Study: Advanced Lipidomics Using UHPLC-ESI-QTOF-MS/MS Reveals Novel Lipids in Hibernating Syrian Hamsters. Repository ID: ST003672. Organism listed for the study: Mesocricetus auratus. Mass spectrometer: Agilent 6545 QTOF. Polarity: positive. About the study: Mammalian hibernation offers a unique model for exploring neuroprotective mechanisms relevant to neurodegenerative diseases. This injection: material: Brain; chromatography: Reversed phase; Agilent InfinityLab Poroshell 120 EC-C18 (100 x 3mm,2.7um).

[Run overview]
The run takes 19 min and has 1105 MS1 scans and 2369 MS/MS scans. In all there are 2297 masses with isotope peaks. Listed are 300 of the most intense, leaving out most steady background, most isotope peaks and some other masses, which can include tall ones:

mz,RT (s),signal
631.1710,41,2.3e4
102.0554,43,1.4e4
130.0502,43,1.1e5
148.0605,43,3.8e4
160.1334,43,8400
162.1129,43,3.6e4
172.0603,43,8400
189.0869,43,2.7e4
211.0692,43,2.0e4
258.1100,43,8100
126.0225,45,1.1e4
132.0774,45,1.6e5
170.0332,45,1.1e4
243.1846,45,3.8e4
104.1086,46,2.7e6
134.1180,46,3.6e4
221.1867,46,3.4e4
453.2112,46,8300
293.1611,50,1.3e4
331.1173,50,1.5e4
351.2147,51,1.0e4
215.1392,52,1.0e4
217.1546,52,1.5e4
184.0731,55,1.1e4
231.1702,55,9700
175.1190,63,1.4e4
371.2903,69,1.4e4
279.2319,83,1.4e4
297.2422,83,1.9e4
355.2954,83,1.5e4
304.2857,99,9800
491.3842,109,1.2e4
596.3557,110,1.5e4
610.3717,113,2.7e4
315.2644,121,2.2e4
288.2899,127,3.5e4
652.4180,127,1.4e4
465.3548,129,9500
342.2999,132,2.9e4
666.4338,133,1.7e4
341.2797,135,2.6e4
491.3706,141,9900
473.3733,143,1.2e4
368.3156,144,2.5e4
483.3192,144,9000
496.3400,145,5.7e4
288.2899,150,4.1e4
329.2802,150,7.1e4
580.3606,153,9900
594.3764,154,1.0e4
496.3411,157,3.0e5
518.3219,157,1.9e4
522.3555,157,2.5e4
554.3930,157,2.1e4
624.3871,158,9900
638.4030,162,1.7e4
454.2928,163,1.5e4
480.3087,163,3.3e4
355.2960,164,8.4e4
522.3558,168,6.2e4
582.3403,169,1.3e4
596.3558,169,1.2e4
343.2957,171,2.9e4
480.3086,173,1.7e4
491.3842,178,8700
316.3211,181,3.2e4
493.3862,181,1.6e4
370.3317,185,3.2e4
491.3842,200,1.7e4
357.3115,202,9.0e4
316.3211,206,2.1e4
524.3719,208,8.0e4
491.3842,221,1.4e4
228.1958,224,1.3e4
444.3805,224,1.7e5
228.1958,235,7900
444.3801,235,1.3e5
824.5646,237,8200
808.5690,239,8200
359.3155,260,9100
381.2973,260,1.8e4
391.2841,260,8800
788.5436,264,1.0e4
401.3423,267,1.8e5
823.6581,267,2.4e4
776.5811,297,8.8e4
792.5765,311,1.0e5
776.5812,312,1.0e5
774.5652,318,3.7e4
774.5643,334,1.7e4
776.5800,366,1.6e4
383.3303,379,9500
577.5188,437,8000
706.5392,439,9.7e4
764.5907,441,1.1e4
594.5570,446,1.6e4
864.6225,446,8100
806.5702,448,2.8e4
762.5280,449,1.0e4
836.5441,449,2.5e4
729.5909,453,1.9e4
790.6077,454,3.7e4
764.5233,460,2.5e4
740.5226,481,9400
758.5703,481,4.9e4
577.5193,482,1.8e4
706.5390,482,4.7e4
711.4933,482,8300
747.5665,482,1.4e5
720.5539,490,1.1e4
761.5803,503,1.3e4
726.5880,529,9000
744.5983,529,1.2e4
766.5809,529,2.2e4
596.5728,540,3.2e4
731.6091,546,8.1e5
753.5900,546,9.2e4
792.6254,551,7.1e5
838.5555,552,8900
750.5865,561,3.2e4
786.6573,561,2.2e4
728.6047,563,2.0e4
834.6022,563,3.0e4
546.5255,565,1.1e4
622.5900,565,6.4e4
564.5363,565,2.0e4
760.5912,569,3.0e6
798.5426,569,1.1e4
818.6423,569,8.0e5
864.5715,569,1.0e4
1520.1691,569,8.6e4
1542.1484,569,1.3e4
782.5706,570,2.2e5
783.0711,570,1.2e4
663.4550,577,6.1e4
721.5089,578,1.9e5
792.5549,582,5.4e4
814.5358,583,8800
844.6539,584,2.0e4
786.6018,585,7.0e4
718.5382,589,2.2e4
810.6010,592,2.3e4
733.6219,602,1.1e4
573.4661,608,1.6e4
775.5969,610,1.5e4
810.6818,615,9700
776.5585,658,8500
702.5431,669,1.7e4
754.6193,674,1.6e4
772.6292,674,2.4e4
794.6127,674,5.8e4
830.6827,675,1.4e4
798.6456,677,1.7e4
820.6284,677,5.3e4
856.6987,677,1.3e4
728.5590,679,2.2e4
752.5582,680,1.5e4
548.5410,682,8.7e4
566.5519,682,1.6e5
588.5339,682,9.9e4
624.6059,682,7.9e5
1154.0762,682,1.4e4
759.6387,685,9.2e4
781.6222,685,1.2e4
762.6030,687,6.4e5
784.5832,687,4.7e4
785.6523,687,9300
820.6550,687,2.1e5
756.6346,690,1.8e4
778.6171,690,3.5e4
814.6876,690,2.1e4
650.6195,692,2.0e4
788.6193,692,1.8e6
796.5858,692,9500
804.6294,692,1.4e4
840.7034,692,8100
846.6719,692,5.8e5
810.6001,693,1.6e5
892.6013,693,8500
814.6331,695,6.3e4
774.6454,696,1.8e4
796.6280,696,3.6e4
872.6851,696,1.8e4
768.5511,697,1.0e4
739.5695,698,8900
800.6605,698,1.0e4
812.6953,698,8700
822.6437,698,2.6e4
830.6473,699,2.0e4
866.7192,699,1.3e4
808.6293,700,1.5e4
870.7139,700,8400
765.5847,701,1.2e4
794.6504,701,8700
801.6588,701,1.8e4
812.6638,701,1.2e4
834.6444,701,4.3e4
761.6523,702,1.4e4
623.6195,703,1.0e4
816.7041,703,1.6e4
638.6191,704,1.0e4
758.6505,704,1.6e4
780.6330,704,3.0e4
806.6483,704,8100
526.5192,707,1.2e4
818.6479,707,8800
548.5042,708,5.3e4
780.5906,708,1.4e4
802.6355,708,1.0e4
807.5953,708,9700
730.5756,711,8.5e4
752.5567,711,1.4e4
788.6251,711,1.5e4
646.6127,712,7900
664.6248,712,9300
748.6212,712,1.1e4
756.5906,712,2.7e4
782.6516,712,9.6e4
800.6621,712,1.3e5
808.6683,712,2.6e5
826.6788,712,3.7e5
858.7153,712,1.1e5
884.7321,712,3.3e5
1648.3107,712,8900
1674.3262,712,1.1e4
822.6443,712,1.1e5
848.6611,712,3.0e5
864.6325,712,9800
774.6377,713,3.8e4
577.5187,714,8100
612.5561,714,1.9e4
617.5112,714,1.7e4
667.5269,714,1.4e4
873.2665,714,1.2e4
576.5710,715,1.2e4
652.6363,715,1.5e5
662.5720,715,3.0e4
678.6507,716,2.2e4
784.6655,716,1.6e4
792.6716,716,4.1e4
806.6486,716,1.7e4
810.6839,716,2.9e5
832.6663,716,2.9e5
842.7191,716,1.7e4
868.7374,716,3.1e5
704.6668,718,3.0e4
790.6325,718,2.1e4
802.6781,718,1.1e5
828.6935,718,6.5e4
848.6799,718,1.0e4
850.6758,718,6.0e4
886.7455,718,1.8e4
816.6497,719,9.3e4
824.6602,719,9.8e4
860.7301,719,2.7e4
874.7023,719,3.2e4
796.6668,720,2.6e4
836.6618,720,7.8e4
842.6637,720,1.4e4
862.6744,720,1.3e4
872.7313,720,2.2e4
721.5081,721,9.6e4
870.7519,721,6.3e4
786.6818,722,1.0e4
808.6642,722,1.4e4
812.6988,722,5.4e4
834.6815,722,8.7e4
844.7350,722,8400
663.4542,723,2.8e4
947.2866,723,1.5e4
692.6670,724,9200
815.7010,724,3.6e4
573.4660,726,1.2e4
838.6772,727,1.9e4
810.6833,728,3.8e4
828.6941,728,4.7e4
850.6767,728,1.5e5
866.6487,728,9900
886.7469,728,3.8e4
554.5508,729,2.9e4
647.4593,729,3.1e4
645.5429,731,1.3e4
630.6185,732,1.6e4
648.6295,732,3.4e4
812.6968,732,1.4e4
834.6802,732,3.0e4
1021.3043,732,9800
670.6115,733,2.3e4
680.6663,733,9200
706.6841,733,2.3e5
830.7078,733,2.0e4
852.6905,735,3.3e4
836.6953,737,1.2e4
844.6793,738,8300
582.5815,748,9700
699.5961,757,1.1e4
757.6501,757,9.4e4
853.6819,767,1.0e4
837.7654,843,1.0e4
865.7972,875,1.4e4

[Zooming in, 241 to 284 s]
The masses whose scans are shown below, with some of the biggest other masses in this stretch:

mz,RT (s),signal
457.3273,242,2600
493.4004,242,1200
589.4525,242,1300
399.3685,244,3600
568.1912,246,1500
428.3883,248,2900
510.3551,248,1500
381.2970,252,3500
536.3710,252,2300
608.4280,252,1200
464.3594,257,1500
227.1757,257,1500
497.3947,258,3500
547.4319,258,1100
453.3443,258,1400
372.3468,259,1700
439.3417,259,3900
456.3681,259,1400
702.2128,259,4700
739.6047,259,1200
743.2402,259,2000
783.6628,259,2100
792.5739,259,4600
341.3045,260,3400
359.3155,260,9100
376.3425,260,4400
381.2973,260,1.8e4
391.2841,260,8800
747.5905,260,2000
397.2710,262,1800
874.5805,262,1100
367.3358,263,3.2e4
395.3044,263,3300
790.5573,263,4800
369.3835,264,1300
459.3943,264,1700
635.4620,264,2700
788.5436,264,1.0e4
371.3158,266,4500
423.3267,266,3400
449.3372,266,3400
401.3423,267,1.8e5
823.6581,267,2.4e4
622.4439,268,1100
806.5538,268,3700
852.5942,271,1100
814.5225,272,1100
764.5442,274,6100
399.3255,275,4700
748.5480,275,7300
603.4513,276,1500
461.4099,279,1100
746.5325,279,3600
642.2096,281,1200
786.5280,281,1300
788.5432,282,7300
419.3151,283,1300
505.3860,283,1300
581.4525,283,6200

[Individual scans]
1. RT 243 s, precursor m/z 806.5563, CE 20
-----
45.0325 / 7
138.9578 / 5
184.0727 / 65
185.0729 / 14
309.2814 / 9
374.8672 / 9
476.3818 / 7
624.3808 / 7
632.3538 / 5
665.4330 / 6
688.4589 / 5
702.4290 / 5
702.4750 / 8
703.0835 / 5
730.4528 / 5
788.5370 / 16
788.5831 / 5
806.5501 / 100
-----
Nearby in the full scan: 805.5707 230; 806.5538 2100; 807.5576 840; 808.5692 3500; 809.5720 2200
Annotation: Tentative composition C42H81NO11P+. (p = 0.53).
Peak assignments:
m/z 806.5501 C42H81NO11P+ (precursor)
m/z 184.0727 C5H15NO4P+
m/z 45.0325 C2H5O+

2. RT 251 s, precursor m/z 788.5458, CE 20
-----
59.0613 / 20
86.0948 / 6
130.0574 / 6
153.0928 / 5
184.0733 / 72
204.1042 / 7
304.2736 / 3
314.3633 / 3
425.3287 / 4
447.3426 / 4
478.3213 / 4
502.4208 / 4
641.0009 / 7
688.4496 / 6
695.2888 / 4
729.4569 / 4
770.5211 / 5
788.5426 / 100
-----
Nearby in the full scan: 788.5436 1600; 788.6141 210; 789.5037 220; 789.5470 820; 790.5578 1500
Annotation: Tentative composition C42H79NO10P+. (p = 0.70). Class: Glycerophospholipids.
Peak assignments:
m/z 788.5426 C42H79NO10P+ (precursor)
m/z 184.0733 C5H15NO4P+

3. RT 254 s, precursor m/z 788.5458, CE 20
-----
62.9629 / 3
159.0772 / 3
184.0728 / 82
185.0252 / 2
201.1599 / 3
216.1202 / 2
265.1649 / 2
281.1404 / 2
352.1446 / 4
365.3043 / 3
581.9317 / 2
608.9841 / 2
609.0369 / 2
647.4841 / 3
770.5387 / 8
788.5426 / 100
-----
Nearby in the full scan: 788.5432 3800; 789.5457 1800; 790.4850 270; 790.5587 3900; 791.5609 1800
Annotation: The ion is C42H79NO10P+. (p = 0.92). Class: Glycerophospholipids.
Peak assignments:
m/z 788.5426 C42H79NO10P+ (precursor)
m/z 184.0728 C5H15NO4P+

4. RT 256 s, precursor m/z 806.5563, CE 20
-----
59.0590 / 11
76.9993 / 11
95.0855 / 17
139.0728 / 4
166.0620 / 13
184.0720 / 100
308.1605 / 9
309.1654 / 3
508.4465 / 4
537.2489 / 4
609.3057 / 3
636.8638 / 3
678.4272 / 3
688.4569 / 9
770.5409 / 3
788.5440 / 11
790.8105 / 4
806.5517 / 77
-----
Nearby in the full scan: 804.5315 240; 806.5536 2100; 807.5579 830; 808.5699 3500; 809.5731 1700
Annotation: Tentative composition C42H81NO11P+. (p = 0.53).
Peak assignments:
m/z 806.5517 C42H81NO11P+ (precursor)
m/z 788.5440 C42H79NO10P+ (loss of H2O)
m/z 688.4569 C36H67NO9P+
m/z 508.4465 C28H63NO4P+
m/z 166.0620 C5H13NO3P+
m/z 95.0855 C7H11+

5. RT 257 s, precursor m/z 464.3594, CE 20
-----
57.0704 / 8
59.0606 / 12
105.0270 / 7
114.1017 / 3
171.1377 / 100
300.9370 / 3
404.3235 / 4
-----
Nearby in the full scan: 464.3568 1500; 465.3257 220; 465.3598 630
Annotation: Tentative composition C24H50NO7+. This spectrum alone may not be enough to confirm it. (p = 0.81).
Peak assignments:
m/z 171.1377 C10H19O2+
m/z 57.0704 C4H9+
Candidates for C24H46O7 [M+NH4]+, with the chance of each:
0.48 Tetraethylene glycol di(2-ethylhexanoate), CCCCC(CC)C(=O)OCCOCCOCCOCCOC(=O)C(CC)CCCC
0.03 2-[2-[2-(2-octanoyloxyethoxy)ethoxy]ethoxy]ethyl octanoate, CCCCCCCC(=O)OCCOCCOCCOCCOC(=O)CCCCCCC
0.49 other

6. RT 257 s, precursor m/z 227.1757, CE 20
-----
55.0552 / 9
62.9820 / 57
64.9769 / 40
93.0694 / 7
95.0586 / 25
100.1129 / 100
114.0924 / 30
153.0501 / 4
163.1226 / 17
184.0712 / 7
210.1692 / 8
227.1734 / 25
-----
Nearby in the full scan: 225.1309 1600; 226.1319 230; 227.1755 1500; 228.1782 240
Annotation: Tentative composition C12H23N2O2+. This spectrum alone may not be enough to confirm it.

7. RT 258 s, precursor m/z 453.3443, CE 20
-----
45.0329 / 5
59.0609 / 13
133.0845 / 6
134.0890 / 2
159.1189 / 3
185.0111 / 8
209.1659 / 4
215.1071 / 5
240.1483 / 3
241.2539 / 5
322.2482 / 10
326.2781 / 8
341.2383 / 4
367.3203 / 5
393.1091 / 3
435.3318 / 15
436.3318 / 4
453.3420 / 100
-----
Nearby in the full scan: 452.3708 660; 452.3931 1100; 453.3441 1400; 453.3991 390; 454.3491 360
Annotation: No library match. Candidate ion formulas, none certain: C24H45N4O4+ 0.40. Mass differences fit H2O to 435.3318. Low-mass fragments fit 59.0609 C2H7N2+, 45.0329 C2H5O+.

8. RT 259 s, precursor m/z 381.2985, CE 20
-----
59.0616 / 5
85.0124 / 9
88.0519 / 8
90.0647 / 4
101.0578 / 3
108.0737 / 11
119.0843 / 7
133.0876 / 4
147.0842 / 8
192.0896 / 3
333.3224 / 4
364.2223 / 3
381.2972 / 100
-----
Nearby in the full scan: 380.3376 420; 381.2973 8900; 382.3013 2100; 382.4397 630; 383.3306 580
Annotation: The ion is C21H42NaO4+. Another ion of the same compound would help confirm this.

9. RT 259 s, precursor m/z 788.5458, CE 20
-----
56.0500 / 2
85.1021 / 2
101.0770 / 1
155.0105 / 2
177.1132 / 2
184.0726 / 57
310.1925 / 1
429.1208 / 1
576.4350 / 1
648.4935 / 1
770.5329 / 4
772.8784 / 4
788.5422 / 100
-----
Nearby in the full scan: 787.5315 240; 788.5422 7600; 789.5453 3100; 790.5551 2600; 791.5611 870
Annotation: Tentative composition C42H79NO10P+. (p = 0.74). Class: Glycerophospholipids.
Peak assignments:
m/z 788.5422 C42H79NO10P+ (precursor)
m/z 770.5329 C42H77NO9P+ (loss of H2O)
m/z 184.0726 C5H15NO4P+
m/z 155.0105 C3H8O5P+

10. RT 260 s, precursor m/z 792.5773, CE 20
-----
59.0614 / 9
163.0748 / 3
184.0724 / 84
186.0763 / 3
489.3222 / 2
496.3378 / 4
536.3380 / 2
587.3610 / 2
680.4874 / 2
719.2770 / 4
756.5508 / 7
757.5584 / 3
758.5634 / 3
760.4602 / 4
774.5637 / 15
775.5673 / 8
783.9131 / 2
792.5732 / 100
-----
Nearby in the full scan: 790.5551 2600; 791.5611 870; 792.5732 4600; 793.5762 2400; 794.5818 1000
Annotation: Probably PC 34:1;O2, C42H82NO10P, as [M+H]+. (p = 0.76).
Peak assignments:
m/z 792.5732 C42H83NO10P+ (precursor)
m/z 774.5637 C42H81NO9P+ (loss of H2O)
m/z 756.5508 C42H79NO8P+ (loss of 2 H2O)
m/z 496.3378 C24H51NO7P+
m/z 184.0724 C5H15NO4P+

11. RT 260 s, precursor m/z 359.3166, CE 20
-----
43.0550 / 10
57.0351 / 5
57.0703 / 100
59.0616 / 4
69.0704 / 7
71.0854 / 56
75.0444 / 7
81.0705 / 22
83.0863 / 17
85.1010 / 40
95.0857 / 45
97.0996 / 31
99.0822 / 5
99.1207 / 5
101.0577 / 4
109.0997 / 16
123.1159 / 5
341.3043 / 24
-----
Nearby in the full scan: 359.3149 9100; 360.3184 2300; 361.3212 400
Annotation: Appears at about the same time as scan 8, and the two masses fit one molecule, C21H42O4, as [M+Na]+ there and [M+H]+ here. C21H42O4, seen as [M+H]+: MG 18:0. Belongs to monoacylglycerol.
Peak assignments:
m/z 341.3043 C21H41O3+ (loss of H2O)
m/z 123.1159 C9H15+
m/z 95.0857 C7H11+
m/z 85.1010 C6H13+
m/z 83.0863 C6H11+
m/z 81.0705 C6H9+
m/z 75.0444 C3H7O2+
m/z 71.0854 C5H11+
m/z 69.0704 C5H9+
m/z 57.0703 C4H9+

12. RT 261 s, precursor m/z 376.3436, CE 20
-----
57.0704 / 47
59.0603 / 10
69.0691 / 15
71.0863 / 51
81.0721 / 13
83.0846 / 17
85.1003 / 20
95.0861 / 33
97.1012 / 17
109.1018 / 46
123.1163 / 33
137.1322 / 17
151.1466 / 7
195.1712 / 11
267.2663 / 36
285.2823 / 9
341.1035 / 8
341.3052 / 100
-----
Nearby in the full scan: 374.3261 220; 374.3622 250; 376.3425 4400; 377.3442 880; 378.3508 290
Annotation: Elutes with scan 11, and together they fit one molecule, C21H42O4, as [M+H]+ there and [M+NH4]+ here. A weak lead: MG 18:0, C21H42O4, [M+NH4]+. (p = 0.50).
Peak assignments:
m/z 341.3052 C21H41O3+ (loss of H2O + NH3)
m/z 137.1322 C10H17+
m/z 123.1163 C9H15+
m/z 109.1018 C8H13+
m/z 97.1012 C7H13+
m/z 95.0861 C7H11+
m/z 85.1003 C6H13+
m/z 83.0846 C6H11+
m/z 71.0863 C5H11+
m/z 69.0691 C5H9+
m/z 57.0704 C4H9+

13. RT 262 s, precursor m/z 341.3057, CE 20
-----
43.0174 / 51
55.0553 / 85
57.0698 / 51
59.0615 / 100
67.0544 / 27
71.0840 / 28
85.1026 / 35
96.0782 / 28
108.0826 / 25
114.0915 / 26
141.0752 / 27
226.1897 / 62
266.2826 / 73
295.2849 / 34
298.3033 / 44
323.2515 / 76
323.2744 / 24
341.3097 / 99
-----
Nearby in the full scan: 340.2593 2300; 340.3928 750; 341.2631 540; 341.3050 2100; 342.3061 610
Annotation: Comes out with scan 11, whose fragments include this mass, so it may be a piece broken off in the ion source. Going by this scan only: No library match. Formula: undetermined. Low-mass fragments fit 114.0915 C6H12NO+, 67.0544 C5H7+, 57.0698 C4H9+, 43.0174 C2H3O+.

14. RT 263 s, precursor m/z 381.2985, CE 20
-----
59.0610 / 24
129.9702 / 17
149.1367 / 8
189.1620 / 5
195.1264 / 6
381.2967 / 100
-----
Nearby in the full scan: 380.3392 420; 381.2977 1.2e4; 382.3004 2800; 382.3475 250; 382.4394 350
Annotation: Comes out with scan 11, and together they fit one molecule, C21H42O4, as [M+H]+ there and [M+Na]+ here. So this ion is probably C21H42NaO4+.

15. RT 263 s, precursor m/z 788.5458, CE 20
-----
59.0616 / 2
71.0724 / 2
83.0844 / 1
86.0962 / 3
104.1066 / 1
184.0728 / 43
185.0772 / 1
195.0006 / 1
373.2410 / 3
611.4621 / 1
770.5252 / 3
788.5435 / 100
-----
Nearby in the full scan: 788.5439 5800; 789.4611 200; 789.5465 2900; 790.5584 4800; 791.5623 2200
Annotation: Probably PS 36:2, C42H78NO10P, as [M+H]+. (p = 0.82).
Peak assignments:
m/z 788.5435 C42H79NO10P+ (precursor)
m/z 184.0728 C5H15NO4P+
m/z 86.0962 C5H12N+

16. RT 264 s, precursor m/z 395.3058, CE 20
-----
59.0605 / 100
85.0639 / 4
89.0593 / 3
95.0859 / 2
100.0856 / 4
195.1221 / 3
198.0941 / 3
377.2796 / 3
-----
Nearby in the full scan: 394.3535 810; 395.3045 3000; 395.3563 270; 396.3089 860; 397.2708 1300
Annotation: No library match. Candidate ion formulas, none certain: C26H39N2O+ 0.18. Low-mass fragments fit 59.0605 C2H7N2+.

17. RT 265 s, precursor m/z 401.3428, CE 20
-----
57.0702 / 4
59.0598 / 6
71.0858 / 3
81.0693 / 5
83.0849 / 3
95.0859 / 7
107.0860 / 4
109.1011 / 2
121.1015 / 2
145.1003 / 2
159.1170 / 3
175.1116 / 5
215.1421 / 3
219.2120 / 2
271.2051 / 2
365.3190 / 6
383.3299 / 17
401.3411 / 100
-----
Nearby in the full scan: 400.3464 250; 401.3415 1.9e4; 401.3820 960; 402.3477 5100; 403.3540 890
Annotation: Ion C27H45O2+, likely [M+H]+ of C27H44O2; structure open. (p = 0.95). Class: Steroids and steroid derivatives.
Peak assignments:
m/z 401.3411 C27H45O2+ (precursor)
m/z 383.3299 C27H43O+ (loss of H2O)
m/z 365.3190 C27H41+ (loss of 2 H2O)
m/z 271.2051 C19H27O+
m/z 215.1421 C15H19O+
m/z 175.1116 C12H15O+
m/z 159.1170 C12H15+
m/z 145.1003 C11H13+
m/z 121.1015 C9H13+
m/z 109.1011 C8H13+
m/z 107.0860 C8H11+
m/z 95.0859 C7H11+
m/z 83.0849 C6H11+
m/z 81.0693 C6H9+
m/z 71.0858 C5H11+
m/z 57.0702 C4H9+
Candidates for C27H44O2 [M+H]+, with the chance of each:
0.28 7-Oxocholesterol, CC(C)CCCC(C)C1CCC2C3C(=O)C=C4CC(O)CCC4(C)C3CCC12C
0.10 C=C1CC(O)C(O)CC1=CC=C1CCCC2(C)C1CCC2C(C)CCCC(C)C
0.07 cholesta-5,7-dien-3beta,4beta-diol, CC(C)CCCC(C)C1CCC2C3=CC=C4C(O)C(O)CCC4(C)C3CCC21C
0.07 alfacalcidol, C=C1C(=CC=C2CCCC3(C)C2CCC3C(C)CCCC(C)C)CC(O)CC1O
0.06 5alpha-Cholestane-3,6-dione, CC(C)CCCC(C)C1CCC2C3CC(=O)C4CC(=O)CCC4(C)C3CCC12C
0.42 other

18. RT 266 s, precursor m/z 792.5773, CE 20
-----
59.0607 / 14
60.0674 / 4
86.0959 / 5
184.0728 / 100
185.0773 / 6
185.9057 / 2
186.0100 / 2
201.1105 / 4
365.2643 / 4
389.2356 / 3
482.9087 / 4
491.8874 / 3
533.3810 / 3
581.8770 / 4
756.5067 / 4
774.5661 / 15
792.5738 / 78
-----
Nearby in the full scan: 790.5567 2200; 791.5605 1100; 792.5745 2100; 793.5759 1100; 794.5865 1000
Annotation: A weak lead: PC 34:1;O2, C42H82NO10P, [M+H]+. A better scan would help confirm this. (p = 0.53).
Peak assignments:
m/z 792.5738 C42H83NO10P+ (precursor)
m/z 774.5661 C42H81NO9P+ (loss of H2O)
m/z 184.0728 C5H15NO4P+
m/z 86.0959 C5H12N+

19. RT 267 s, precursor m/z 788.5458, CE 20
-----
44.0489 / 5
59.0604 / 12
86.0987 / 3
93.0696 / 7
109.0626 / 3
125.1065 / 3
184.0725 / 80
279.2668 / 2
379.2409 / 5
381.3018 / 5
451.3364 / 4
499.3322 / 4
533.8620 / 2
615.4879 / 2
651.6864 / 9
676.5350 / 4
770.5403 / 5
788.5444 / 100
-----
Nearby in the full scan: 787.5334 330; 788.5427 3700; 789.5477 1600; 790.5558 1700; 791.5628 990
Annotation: Tentative composition C42H79NO10P+. (p = 0.70). Class: Glycerophospholipids.
Peak assignments:
m/z 788.5444 C42H79NO10P+ (precursor)
m/z 379.2409 C29H31+
m/z 184.0725 C5H15NO4P+
m/z 93.0696 C7H9+
m/z 44.0489 C2H6N+

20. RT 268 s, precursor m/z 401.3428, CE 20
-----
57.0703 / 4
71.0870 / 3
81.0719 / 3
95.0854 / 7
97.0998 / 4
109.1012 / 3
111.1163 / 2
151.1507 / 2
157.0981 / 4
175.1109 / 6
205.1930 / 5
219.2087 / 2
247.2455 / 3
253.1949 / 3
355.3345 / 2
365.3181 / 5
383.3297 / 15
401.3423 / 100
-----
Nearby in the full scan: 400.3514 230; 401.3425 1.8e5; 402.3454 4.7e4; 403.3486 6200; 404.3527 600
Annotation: The ion is C27H45O2+. (p = 1.00). Class: Steroids and steroid derivatives.
Peak assignments:
m/z 401.3423 C27H45O2+ (precursor)
m/z 383.3297 C27H43O+ (loss of H2O)
m/z 355.3345 C26H43+ (loss of CH2O2)
m/z 175.1109 C12H15O+
m/z 111.1163 C8H15+
m/z 109.1012 C8H13+
m/z 95.0854 C7H11+
m/z 57.0703 C4H9+
Candidates for C27H44O2 [M+H]+, with the chance of each:
0.26 7-Oxocholesterol, CC(C)CCCC(C)C1CCC2C3C(=O)C=C4CC(O)CCC4(C)C3CCC12C
0.12 alfacalcidol, C=C1C(=CC=C2CCCC3(C)C2CCC3C(C)CCCC(C)C)CC(O)CC1O
0.06 CC(C)CCCC(C)C1CCC2C3C(C=O)=C4CC(O)CCC4(C)C3CCC12C
0.56 other

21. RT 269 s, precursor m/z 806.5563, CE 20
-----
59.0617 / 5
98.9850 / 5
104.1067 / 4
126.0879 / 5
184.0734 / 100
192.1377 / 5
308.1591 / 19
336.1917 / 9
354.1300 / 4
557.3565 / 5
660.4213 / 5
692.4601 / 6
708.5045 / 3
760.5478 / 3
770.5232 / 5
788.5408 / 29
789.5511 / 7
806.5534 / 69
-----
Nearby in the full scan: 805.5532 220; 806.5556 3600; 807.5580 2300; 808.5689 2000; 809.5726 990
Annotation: Tentative composition C42H81NO11P+. Another ion of the same compound would help confirm this. (p = 0.72).
Peak assignments:
m/z 806.5534 C42H81NO11P+ (precursor)
m/z 788.5408 C42H79NO10P+ (loss of H2O)
m/z 660.4213 C34H63NO9P+
m/z 192.1377 C12H18NO+
m/z 184.0734 C5H15NO4P+
m/z 98.9850 H4O4P+

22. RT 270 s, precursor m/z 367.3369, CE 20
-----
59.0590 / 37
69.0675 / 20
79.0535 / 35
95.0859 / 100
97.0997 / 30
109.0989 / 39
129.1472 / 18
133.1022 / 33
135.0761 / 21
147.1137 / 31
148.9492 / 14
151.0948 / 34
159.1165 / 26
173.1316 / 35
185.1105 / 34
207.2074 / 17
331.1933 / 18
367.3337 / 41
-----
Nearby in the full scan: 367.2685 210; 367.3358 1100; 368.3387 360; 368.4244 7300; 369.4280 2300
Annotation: [M+H-2H2O]+ of C27H46O2; a weak lead is cholest-5-ene-3beta,24-diol, CC(C)C(O)CCC(C)C1CCC2C3CC=C4CC(O)CCC4(C)C3CCC12C or something close to it.

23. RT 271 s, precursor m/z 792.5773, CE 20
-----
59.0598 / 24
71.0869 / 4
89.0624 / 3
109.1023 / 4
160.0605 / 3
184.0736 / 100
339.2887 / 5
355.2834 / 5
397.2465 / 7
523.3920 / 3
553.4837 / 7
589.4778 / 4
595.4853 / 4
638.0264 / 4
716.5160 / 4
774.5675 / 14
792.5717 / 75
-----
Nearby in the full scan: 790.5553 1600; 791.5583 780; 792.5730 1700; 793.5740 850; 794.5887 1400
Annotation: A weak lead: PC 34:1;O2, C42H82NO10P, [M+H]+. (p = 0.57).
Peak assignments:
m/z 792.5717 C42H83NO10P+ (precursor)
m/z 553.4837 C34H65O5+
m/z 355.2834 C21H39O4+
m/z 339.2887 C21H39O3+
m/z 184.0736 C5H15NO4P+

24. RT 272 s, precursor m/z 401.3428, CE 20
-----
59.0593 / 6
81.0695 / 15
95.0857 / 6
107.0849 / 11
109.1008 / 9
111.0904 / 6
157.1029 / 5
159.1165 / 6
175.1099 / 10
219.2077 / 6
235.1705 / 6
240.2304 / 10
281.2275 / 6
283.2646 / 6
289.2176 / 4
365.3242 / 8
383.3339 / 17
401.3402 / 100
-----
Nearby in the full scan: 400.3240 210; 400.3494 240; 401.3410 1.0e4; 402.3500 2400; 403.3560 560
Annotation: The ion is C27H45O2+.

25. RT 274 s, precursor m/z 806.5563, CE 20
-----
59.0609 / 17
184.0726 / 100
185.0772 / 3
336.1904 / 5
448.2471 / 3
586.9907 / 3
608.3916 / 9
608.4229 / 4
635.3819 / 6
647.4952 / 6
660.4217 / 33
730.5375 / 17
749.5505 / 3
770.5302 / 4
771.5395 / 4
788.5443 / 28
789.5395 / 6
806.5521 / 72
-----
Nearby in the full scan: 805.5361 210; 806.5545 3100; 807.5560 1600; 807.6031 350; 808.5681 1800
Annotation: Tentative composition C42H81NO11P+. Another ion of the same compound would help confirm this. (p = 0.87).
Peak assignments:
m/z 806.5521 C42H81NO11P+ (precursor)
m/z 788.5443 C42H79NO10P+ (loss of H2O)
m/z 770.5302 C42H77NO9P+ (loss of 2 H2O)
m/z 730.5375 C40H77NO8P+ (loss of C2H4O3)
m/z 660.4217 C34H63NO9P+
m/z 608.3916 C30H59NO9P+
m/z 184.0726 C5H15NO4P+

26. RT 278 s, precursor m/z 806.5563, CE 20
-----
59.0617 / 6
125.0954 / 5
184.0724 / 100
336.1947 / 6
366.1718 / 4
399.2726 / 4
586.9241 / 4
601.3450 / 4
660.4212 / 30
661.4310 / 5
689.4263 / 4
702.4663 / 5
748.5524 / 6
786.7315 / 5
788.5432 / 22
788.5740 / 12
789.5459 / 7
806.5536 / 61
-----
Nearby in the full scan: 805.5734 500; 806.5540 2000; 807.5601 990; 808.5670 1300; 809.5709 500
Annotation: Tentative composition C42H81NO11P+. Another ion of the same compound would help confirm this. (p = 0.79).
Peak assignments:
m/z 806.5536 C42H81NO11P+ (precursor)
m/z 788.5432 C42H79NO10P+ (loss of H2O)
m/z 660.4212 C34H63NO9P+
m/z 399.2726 C22H39O6+
m/z 336.1947 C22H26NO2+
m/z 184.0724 C5H15NO4P+
m/z 125.0954 C8H13O+

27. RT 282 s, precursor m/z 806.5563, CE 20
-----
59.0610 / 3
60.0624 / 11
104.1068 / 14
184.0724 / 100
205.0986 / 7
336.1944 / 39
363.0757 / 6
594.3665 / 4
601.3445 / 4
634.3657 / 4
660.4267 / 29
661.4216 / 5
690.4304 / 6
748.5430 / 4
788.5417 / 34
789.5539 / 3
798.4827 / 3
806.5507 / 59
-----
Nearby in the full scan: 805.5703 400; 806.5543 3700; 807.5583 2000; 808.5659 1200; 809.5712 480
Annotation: Tentative composition C42H81NO11P+. (p = 0.53).
Peak assignments:
m/z 806.5507 C42H81NO11P+ (precursor)
m/z 788.5417 C42H79NO10P+ (loss of H2O)
m/z 205.0986 C9H18O3P+
m/z 184.0724 C5H15NO4P+
m/z 104.1068 C5H14NO+

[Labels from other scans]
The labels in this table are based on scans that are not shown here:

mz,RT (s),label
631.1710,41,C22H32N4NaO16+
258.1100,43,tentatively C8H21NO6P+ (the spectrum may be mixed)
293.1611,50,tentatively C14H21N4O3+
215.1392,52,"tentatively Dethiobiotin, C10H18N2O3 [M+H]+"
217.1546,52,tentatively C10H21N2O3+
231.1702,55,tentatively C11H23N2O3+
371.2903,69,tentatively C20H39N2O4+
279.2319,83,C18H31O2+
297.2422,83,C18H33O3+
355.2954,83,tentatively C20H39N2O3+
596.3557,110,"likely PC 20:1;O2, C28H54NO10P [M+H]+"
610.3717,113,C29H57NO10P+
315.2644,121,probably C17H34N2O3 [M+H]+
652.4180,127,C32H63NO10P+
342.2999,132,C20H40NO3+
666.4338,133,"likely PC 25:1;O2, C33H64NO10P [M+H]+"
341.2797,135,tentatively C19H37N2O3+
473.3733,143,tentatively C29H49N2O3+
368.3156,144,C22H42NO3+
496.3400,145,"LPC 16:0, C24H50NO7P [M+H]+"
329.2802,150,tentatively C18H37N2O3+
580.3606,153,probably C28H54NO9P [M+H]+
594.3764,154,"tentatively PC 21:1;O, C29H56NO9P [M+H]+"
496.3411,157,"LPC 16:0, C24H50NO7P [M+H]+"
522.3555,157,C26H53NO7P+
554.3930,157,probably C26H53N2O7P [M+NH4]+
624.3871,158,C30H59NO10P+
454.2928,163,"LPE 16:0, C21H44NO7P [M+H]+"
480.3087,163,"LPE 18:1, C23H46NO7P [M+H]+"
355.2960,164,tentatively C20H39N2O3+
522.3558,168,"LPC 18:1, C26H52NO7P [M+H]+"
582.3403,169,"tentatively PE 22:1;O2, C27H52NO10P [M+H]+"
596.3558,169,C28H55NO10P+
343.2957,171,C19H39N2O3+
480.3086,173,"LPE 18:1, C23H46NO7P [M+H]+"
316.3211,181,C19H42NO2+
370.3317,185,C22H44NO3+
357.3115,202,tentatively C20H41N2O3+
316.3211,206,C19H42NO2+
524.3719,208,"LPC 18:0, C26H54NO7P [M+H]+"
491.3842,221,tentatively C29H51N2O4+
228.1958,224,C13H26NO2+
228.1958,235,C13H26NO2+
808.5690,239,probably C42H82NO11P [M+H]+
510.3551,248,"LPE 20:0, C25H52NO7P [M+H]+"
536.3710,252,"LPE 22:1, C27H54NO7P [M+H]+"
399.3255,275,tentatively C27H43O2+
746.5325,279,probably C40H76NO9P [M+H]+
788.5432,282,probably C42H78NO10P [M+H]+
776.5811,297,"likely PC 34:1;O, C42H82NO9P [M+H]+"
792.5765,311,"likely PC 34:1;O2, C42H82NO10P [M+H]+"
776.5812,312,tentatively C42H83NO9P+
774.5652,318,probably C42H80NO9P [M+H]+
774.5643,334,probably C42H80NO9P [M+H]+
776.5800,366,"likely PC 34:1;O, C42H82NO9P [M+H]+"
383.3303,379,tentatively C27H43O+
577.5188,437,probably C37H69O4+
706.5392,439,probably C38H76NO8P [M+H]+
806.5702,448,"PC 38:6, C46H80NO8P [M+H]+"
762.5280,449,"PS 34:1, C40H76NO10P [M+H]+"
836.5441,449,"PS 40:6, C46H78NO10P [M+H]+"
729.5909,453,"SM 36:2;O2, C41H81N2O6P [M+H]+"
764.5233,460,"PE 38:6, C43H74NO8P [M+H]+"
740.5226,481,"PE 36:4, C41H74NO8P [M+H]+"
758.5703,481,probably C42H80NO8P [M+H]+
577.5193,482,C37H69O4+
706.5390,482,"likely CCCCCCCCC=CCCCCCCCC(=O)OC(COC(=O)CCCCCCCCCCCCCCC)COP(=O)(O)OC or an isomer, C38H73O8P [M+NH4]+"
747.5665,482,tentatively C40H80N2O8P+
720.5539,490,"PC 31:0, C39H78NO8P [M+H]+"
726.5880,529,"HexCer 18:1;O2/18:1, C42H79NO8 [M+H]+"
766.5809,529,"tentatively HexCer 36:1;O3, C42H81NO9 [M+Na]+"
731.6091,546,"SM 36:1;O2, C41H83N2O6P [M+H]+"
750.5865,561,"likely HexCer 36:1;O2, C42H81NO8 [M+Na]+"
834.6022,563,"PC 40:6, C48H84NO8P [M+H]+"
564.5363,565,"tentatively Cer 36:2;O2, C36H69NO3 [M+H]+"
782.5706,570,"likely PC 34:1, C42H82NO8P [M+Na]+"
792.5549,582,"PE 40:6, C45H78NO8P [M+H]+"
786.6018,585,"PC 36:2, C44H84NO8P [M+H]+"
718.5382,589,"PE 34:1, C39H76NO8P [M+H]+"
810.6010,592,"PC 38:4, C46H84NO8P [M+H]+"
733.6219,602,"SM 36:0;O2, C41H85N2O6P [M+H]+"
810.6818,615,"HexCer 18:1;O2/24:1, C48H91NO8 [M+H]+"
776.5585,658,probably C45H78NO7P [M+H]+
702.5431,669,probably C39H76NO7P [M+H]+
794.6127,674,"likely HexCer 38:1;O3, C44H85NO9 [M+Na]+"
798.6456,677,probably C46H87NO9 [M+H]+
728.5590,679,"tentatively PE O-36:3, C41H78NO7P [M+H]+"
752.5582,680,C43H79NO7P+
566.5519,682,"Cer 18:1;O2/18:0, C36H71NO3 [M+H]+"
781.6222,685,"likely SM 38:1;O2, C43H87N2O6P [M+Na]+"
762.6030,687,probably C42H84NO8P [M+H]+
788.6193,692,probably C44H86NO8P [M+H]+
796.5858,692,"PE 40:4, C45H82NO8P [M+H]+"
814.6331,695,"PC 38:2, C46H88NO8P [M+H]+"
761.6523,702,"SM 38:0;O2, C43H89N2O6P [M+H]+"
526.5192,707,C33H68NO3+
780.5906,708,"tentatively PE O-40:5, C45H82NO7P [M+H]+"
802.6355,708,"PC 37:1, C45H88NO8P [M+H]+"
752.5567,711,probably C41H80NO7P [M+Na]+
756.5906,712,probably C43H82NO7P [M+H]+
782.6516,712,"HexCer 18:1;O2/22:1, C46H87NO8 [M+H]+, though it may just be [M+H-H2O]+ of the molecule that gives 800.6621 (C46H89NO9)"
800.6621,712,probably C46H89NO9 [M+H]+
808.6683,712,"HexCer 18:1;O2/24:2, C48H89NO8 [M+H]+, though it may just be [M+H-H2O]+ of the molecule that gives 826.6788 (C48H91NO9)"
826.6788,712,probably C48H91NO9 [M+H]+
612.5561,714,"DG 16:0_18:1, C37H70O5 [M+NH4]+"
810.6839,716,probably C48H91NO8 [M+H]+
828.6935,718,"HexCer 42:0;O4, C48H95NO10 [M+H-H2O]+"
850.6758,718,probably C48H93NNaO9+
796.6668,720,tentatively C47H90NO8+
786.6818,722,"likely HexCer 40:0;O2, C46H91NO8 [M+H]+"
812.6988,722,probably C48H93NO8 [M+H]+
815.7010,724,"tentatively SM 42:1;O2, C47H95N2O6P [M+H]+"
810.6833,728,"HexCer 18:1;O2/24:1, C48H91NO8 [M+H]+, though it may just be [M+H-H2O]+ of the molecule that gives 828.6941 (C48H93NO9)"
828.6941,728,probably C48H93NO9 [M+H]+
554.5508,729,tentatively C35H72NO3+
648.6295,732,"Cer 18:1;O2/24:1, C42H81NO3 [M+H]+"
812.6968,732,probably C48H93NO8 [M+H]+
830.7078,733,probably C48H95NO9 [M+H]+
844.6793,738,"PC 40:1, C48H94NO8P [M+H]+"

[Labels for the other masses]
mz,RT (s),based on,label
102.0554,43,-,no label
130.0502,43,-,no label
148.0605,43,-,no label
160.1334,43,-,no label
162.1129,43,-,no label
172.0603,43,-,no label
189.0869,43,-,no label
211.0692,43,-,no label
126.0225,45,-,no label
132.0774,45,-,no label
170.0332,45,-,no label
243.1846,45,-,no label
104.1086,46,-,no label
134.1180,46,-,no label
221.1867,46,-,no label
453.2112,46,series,"probably an ethoxylated polymer, one of a series 44.026 Da apart in neutral mass"
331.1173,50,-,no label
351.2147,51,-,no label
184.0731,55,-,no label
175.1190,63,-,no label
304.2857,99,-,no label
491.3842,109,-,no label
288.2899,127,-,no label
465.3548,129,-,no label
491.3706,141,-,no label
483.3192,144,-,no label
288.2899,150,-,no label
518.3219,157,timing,probably [M+Na]+ of the molecule that gives 496.3411 (LPC 16:0)
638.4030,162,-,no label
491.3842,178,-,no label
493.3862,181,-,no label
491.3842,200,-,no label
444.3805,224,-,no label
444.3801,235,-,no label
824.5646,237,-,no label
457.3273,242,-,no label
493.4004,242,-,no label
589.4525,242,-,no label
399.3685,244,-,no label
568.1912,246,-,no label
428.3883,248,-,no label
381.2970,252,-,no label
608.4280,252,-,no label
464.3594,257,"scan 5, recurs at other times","tentatively C24H50NO7+ (perhaps background, or a peak's tail)"
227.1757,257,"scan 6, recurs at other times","tentatively C12H23N2O2+ (perhaps background, or a peak's tail)"
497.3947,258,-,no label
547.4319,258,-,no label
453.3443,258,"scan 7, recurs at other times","no label (perhaps background, or a peak's tail)"
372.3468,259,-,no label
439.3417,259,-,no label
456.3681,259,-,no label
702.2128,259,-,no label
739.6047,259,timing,probably [2M+Na]+ of the molecule that gives 359.3155 (putatively MG 18:0)
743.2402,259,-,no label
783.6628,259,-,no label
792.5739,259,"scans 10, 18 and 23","likely PC 34:1;O2, C42H82NO10P [M+H]+"
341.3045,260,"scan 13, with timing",probably an in-source fragment of the molecule that gives 359.3155 (putatively MG 18:0)
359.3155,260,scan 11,"putatively MG 18:0, C21H42O4 [M+H]+"
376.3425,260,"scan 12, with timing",probably [M+NH4]+ of the molecule that gives 359.3155 (putatively MG 18:0)
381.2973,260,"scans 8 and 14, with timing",probably [M+Na]+ of the molecule that gives 359.3155 (putatively MG 18:0)
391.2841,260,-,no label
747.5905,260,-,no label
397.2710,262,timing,probably [M+K]+ of the molecule that gives 359.3155 (putatively MG 18:0)
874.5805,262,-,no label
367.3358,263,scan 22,"tentatively cholest-5-ene-3beta,24-diol or an isomer, C27H46O2 [M+H-2H2O]+"
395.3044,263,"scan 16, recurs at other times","no label (perhaps background, or a peak's tail)"
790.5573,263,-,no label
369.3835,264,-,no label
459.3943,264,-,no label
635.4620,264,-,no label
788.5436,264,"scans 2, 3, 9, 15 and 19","likely PS 36:2, C42H78NO10P [M+H]+"
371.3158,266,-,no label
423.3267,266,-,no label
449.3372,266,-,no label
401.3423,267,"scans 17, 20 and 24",probably C27H44O2 [M+H]+
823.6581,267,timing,probably [2M+Na]+ of the molecule that gives 401.3423 (C27H44O2)
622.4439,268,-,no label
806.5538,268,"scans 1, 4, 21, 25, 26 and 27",tentatively C42H81NO11P+
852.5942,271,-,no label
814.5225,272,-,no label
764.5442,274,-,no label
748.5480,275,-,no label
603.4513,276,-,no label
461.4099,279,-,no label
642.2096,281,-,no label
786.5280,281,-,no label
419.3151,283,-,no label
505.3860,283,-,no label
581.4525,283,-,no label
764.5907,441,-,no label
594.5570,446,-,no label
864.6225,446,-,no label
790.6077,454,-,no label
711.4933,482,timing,probably [M+Na]+ of the molecule that gives 706.5390 (C38H73O8P)
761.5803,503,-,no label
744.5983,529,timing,probably [M+H]+ of the molecule that gives 766.5809 (tentatively HexCer 36:1;O3)
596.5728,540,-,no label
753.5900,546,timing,probably [M+Na]+ of the molecule that gives 731.6091 (SM 36:1;O2)
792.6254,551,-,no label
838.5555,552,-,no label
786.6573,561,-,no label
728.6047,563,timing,probably [M+H]+ of the molecule that gives 750.5865 (likely HexCer 36:1;O2)
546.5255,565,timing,probably [M+H-H2O]+ of the molecule that gives 564.5363 (tentatively Cer 36:2;O2)
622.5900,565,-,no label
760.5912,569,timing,probably [M+H]+ of the molecule that gives 782.5706 (likely PC 34:1)
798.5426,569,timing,probably [M+K]+ of the molecule that gives 782.5706 (likely PC 34:1)
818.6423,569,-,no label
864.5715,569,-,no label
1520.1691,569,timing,probably [2M+H]+ of the molecule that gives 782.5706 (likely PC 34:1)
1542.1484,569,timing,probably [2M+Na]+ of the molecule that gives 782.5706 (likely PC 34:1)
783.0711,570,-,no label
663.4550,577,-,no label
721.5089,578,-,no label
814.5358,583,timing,probably [M+Na]+ of the molecule that gives 792.5549 (PE 40:6)
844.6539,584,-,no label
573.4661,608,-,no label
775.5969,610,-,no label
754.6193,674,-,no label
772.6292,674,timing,probably [M+H]+ of the molecule that gives 794.6127 (likely HexCer 38:1;O3)
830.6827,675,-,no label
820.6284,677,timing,probably [M+Na]+ of the molecule that gives 798.6456 (C46H87NO9)
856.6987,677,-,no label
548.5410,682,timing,probably [M+H-H2O]+ of the molecule that gives 566.5519 (Cer 18:1;O2/18:0)
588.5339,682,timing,probably [M+Na]+ of the molecule that gives 566.5519 (Cer 18:1;O2/18:0)
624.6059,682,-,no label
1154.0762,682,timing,probably [2M+Na]+ of the molecule that gives 566.5519 (Cer 18:1;O2/18:0)
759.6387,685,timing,probably [M+H]+ of the molecule that gives 781.6222 (likely SM 38:1;O2)
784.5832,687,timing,probably [M+Na]+ of the molecule that gives 762.6030 (C42H84NO8P)
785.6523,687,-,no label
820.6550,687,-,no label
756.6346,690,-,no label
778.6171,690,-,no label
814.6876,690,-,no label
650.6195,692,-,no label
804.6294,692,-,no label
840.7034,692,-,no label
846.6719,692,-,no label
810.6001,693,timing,probably [M+Na]+ of the molecule that gives 788.6193 (C44H86NO8P)
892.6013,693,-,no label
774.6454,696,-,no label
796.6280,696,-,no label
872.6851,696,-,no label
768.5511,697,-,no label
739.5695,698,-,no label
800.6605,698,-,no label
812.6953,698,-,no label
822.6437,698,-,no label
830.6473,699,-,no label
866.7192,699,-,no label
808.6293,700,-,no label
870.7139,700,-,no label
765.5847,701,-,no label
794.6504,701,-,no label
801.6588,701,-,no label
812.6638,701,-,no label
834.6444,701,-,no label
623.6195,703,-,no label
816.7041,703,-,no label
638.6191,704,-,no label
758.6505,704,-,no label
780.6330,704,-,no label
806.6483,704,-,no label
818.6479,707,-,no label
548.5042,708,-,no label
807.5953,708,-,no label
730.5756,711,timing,probably [M+H]+ of the molecule that gives 752.5567 (C41H80NO7P)
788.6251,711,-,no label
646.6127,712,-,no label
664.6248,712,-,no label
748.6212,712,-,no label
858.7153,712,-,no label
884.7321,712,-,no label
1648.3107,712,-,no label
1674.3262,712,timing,probably [2M+Na]+ of the molecule that gives 826.6788 (C48H91NO9)
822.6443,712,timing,probably [M+Na]+ of the molecule that gives 800.6621 (C46H89NO9)
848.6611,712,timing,probably [M+Na]+ of the molecule that gives 826.6788 (C48H91NO9)
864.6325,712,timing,probably [M+K]+ of the molecule that gives 826.6788 (C48H91NO9)
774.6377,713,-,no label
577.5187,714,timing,probably [M+H-H2O]+ of the molecule that gives 612.5561 (DG 16:0_18:1)
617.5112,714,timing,probably [M+Na]+ of the molecule that gives 612.5561 (DG 16:0_18:1)
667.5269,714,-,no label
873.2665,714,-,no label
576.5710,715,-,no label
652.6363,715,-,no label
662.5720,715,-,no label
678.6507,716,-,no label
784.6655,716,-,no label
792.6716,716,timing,probably [M+H-H2O]+ of the molecule that gives 810.6839 (C48H91NO8)
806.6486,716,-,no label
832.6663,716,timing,probably [M+Na]+ of the molecule that gives 810.6839 (C48H91NO8)
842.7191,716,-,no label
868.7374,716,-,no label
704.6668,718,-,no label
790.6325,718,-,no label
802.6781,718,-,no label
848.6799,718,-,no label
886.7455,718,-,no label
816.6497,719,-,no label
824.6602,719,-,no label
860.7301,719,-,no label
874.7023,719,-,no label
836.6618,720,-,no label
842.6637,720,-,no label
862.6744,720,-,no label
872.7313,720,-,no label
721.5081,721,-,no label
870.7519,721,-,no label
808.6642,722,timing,probably [M+Na]+ of the molecule that gives 786.6818 (likely HexCer 40:0;O2)
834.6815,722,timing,probably [M+Na]+ of the molecule that gives 812.6988 (C48H93NO8)
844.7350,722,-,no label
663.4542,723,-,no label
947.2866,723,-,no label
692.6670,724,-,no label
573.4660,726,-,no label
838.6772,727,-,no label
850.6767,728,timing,probably [M+Na]+ of the molecule that gives 828.6941 (C48H93NO9)
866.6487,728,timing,probably [M+K]+ of the molecule that gives 828.6941 (C48H93NO9)
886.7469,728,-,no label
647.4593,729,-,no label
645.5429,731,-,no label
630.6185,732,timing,probably [M+H-H2O]+ of the molecule that gives 648.6295 (Cer 18:1;O2/24:1)
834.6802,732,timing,probably [M+Na]+ of the molecule that gives 812.6968 (C48H93NO8)
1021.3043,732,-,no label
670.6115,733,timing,probably [M+Na]+ of the molecule that gives 648.6295 (Cer 18:1;O2/24:1)
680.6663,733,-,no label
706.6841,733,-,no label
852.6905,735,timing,probably [M+Na]+ of the molecule that gives 830.7078 (C48H95NO9)
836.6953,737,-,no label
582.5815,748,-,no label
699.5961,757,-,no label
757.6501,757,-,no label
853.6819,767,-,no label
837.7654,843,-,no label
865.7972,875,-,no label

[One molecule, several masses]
- At 157 s, 2 masses probably come from one molecule, LPC 16:0 (C24H50NO7P): 496.3411 [M+H]+ and 518.3219 [M+Na]+.
- At 260 s, 6 masses probably come from one molecule, putatively MG 18:0 (C21H42O4): 359.3155 [M+H]+, 381.2973 [M+Na]+, 376.3425 [M+NH4]+, 397.2710 [M+K]+, 739.6047 [2M+Na]+ and 341.3045 fragment.
- At 267 s, 2 masses probably come from one molecule, C27H44O2: 401.3423 [M+H]+ and 823.6581 [2M+Na]+.
- At 482 s, 2 masses probably come from one molecule, likely CCCCCCCCC=CCCCCCCCC(=O)OC(COC(=O)CCCCCCCCCCCCCCC)COP(=O)(O)OC or an isomer (C38H73O8P): 706.5390 [M+NH4]+ and 711.4933 [M+Na]+.
- At 529 s, 2 masses probably come from one molecule, tentatively HexCer 36:1;O3 (C42H81NO9): 766.5809 [M+Na]+ and 744.5983 [M+H]+.
- At 546 s, 2 masses probably come from one molecule, SM 36:1;O2 (C41H83N2O6P): 731.6091 [M+H]+ and 753.5900 [M+Na]+.
- At 561 s, 2 masses probably come from one molecule, likely HexCer 36:1;O2 (C42H81NO8): 750.5865 [M+Na]+ and 728.6047 [M+H]+.
- At 565 s, 2 masses probably come from one molecule, tentatively Cer 36:2;O2 (C36H69NO3): 564.5363 [M+H]+ and 546.5255 [M+H-H2O]+.
- At 570 s, 5 masses probably come from one molecule, likely PC 34:1 (C42H82NO8P): 782.5706 [M+Na]+, 760.5912 [M+H]+, 798.5426 [M+K]+, 1520.1691 [2M+H]+ and 1542.1484 [2M+Na]+.
- At 582 s, 2 masses probably come from one molecule, PE 40:6 (C45H78NO8P): 792.5549 [M+H]+ and 814.5358 [M+Na]+.
- At 674 s, 2 masses probably come from one molecule, likely HexCer 38:1;O3 (C44H85NO9): 794.6127 [M+Na]+ and 772.6292 [M+H]+.
- At 677 s, 2 masses probably come from one molecule, C46H87NO9: 798.6456 [M+H]+ and 820.6284 [M+Na]+.
- At 682 s, 4 masses probably come from one molecule, Cer 18:1;O2/18:0 (C36H71NO3): 566.5519 [M+H]+, 588.5339 [M+Na]+, 548.5410 [M+H-H2O]+ and 1154.0762 [2M+Na]+.
- At 685 s, 2 masses probably come from one molecule, likely SM 38:1;O2 (C43H87N2O6P): 781.6222 [M+Na]+ and 759.6387 [M+H]+.
- At 687 s, 2 masses probably come from one molecule, C42H84NO8P: 762.6030 [M+H]+ and 784.5832 [M+Na]+.
- At 692 s, 2 masses probably come from one molecule, C44H86NO8P: 788.6193 [M+H]+ and 810.6001 [M+Na]+.
- At 711 s, 2 masses probably come from one molecule, C41H80NO7P: 752.5567 [M+Na]+ and 730.5756 [M+H]+.
- At 712 s, 4 masses probably come from one molecule, C48H91NO9: 826.6788 [M+H]+, 848.6611 [M+Na]+, 864.6325 [M+K]+ and 1674.3262 [2M+Na]+.
- At 712 s, 2 masses probably come from one molecule, C46H89NO9: 800.6621 [M+H]+ and 822.6443 [M+Na]+.
- At 714 s, 3 masses probably come from one molecule, DG 16:0_18:1 (C37H70O5): 612.5561 [M+NH4]+, 617.5112 [M+Na]+ and 577.5187 [M+H-H2O]+.
- At 716 s, 3 masses probably come from one molecule, C48H91NO8: 810.6839 [M+H]+, 832.6663 [M+Na]+ and 792.6716 [M+H-H2O]+.
- At 722 s, 2 masses probably come from one molecule, likely HexCer 40:0;O2 (C46H91NO8): 786.6818 [M+H]+ and 808.6642 [M+Na]+.
- At 722 s, 2 masses probably come from one molecule, C48H93NO8: 812.6988 [M+H]+ and 834.6815 [M+Na]+.
- At 728 s, 3 masses probably come from one molecule, C48H93NO9: 828.6941 [M+H]+, 850.6767 [M+Na]+ and 866.6487 [M+K]+.
- At 732 s, 3 masses probably come from one molecule, Cer 18:1;O2/24:1 (C42H81NO3): 648.6295 [M+H]+, 670.6115 [M+Na]+ and 630.6185 [M+H-H2O]+.
- At 732 s, 2 masses probably come from one molecule, C48H93NO8: 812.6968 [M+H]+ and 834.6802 [M+Na]+.
- At 733 s, 2 masses probably come from one molecule, C48H95NO9: 830.7078 [M+H]+ and 852.6905 [M+Na]+.